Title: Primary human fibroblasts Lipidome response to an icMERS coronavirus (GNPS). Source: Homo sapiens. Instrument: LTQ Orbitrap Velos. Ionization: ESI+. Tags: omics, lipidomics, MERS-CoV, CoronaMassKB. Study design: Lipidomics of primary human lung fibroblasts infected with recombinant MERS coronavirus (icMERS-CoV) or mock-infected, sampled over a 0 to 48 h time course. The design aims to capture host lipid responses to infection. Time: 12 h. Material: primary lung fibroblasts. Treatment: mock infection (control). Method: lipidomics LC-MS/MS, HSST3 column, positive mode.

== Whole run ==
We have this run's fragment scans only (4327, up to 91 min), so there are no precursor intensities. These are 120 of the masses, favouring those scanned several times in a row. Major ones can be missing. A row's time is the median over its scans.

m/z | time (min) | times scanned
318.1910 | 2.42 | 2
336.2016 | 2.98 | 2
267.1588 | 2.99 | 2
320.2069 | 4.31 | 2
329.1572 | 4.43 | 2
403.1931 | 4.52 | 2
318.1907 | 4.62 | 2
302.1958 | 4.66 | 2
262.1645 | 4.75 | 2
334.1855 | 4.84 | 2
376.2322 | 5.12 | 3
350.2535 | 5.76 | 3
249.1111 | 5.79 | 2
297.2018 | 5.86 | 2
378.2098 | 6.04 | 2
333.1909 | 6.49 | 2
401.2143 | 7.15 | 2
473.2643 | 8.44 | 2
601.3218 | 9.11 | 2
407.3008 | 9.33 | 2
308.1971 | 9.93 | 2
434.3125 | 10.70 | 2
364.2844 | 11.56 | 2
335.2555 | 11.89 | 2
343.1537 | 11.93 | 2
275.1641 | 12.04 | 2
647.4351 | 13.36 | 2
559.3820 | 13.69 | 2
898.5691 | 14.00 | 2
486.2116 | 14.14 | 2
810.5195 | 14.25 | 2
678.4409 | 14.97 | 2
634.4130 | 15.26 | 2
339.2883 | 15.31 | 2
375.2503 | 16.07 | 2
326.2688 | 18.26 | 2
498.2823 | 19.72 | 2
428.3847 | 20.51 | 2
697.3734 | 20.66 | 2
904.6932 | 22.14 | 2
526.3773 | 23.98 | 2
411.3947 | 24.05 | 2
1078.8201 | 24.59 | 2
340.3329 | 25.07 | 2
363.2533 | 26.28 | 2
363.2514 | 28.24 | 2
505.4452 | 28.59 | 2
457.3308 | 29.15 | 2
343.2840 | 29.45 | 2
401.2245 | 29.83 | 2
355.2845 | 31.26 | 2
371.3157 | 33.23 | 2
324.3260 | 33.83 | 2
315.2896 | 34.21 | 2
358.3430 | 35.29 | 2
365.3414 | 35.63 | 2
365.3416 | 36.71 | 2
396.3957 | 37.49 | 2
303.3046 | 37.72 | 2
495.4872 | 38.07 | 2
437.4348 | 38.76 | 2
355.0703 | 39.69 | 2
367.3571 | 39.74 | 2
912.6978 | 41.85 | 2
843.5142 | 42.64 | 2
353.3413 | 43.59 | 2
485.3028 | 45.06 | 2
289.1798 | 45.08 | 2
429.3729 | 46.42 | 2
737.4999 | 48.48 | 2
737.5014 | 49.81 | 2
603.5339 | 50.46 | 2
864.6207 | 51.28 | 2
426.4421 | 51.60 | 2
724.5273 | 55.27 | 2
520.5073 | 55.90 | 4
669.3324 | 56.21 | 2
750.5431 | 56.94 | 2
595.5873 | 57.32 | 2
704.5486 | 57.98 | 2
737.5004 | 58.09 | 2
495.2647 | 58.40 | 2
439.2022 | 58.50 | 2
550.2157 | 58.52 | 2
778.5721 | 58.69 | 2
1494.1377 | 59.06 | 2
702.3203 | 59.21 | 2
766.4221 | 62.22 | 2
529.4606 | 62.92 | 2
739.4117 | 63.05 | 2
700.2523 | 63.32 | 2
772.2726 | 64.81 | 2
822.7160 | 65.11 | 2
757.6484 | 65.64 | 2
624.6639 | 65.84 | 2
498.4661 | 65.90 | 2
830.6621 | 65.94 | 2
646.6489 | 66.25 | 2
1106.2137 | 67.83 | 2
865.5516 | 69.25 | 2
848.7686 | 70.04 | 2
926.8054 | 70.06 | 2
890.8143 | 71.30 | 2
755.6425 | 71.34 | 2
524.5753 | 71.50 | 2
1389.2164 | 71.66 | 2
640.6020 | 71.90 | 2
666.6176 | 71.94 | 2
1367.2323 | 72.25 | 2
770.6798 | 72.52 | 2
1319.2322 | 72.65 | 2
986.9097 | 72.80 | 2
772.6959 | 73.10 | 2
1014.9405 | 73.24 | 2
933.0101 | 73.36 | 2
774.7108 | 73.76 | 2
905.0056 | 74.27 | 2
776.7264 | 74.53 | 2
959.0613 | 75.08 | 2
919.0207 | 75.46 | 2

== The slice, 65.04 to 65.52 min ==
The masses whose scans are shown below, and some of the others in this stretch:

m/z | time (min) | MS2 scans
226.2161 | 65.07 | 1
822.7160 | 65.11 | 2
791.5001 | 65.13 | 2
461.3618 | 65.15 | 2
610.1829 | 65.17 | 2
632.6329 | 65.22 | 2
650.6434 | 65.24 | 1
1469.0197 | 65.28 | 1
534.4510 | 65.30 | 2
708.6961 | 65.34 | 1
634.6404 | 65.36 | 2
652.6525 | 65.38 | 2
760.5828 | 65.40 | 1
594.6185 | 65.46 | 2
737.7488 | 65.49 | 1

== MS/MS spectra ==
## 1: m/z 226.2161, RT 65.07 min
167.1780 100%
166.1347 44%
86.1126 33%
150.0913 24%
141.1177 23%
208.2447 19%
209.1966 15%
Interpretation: Tentative composition C14H28NO+. (p = 0.79)

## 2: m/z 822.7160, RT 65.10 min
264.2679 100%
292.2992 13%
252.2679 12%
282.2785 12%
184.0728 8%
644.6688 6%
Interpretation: Fragment formulas: 292.2992 C20H38N+, 264.2679 C18H34N+, 252.2679 C17H34N+. A weak lead: HexCer 44:1;O2, C50H97NO8, [M+H-H2O]+. (p = 0.51)

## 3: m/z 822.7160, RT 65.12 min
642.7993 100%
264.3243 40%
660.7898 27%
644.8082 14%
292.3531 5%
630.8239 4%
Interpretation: Ion formula C50H96NO7+; adduct and structure open. A better scan would help confirm this. Much of the strong signal is not assigned to this ion.

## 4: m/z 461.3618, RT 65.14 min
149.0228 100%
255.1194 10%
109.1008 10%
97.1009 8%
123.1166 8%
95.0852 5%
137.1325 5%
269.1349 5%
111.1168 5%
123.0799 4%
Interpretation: Tentative composition C29H49O4+. The call may need more than this one scan. (p = 0.68)

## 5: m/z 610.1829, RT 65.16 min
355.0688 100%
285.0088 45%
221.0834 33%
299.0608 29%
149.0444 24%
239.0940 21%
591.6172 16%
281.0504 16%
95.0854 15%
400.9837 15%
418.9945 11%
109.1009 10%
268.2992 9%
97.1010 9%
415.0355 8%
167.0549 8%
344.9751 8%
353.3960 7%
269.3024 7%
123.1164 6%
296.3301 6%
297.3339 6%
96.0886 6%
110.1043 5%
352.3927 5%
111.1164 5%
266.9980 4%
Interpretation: Small ions: 123.1164 C9H15+, 109.1009 C8H13+, 97.1010 C7H13+, 95.0854 C7H11+. Formula: undetermined. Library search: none.

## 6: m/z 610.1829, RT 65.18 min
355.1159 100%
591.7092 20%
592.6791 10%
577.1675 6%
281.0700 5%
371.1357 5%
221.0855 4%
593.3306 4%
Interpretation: Reads as siloxane background ion. A better scan would help confirm this. (p = 0.93)

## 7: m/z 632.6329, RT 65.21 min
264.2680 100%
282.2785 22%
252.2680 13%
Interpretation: Assigned product ions: 282.2785 C18H36NO+, 264.2680 C18H34N+, 252.2680 C17H34N+. The fragments point to ceramide: Cer 18:1;O2/24:0, C42H83NO3, [M+H-H2O]+.

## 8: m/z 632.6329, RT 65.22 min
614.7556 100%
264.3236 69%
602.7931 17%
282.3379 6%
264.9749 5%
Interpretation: Tentative composition C42H82NO2+. A better scan would help confirm this. Much of the strong signal is not assigned to this ion.

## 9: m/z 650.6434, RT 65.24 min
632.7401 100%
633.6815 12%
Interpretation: Tentative composition C42H84NO3+. A better scan would help confirm this.

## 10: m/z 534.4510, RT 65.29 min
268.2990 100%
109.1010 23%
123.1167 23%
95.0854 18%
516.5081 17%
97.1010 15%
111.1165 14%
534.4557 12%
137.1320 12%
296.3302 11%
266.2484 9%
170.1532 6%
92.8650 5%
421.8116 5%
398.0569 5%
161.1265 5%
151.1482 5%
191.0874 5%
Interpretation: Tentative composition C33H60NO4+. (p = 0.63)

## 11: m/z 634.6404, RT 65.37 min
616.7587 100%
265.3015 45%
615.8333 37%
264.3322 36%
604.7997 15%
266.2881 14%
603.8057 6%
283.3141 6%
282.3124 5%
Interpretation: Reads as inorganic or metal-containing ion. (p = 0.80)

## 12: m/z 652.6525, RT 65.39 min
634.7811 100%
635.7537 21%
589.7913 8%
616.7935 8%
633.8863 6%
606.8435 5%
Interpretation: Tentative composition C42H84NO3+. What was isolated is the M+2 isotope of that ion.

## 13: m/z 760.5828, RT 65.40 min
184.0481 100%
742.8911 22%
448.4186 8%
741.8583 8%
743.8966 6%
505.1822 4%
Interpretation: Tentative composition C42H83NO8P+. (p = 0.79) Likely class: Glycerophospholipids.

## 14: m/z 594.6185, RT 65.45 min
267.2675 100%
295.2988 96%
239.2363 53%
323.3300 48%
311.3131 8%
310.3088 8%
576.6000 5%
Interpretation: Formula candidates: C39H80NO2+, score 0.66. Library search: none.

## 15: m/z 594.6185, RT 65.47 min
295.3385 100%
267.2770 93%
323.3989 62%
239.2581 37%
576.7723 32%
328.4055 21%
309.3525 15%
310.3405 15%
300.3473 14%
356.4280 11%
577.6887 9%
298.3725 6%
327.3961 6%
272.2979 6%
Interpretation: Tentative composition C39H80NO2+.

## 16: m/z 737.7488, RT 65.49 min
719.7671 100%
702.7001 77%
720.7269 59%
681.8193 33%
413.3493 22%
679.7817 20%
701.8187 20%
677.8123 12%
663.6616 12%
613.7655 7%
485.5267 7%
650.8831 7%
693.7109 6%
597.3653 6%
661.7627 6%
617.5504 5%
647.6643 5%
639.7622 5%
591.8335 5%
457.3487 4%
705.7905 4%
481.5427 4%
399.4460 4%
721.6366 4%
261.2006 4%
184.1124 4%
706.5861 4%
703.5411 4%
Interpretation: Assigned product ions: 693.7109 C46H93O3+, 663.6616 C44H87O3+, 647.6643 C44H87O2+. Tentative composition C47H97N2O3+.

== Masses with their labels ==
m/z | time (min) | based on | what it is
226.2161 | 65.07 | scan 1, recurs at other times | tentatively C14H28NO+ (perhaps background, or a peak's tail)
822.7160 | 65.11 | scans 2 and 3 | tentatively HexCer 44:1;O2, C50H97NO8 [M+H-H2O]+
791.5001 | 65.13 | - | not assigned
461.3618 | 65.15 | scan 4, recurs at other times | tentatively C29H49O4+ (perhaps background, or a peak's tail)
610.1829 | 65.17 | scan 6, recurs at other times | probably a siloxane background ion (perhaps background, or a peak's tail)
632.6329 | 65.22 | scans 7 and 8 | Cer 18:1;O2/24:0, C42H83NO3 [M+H-H2O]+
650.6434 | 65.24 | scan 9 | tentatively C42H84NO3+
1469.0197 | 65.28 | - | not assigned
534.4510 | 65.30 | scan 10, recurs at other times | tentatively C33H60NO4+ (perhaps background, or a peak's tail)
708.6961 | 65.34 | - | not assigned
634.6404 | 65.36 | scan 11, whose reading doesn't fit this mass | not assigned
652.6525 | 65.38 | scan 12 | perhaps an isotope peak of C42H84NO3+
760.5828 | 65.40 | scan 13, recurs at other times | tentatively C42H83NO8P+ (perhaps background, or a peak's tail)
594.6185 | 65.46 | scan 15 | tentatively C39H80NO2+
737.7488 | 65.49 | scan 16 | tentatively C47H97N2O3+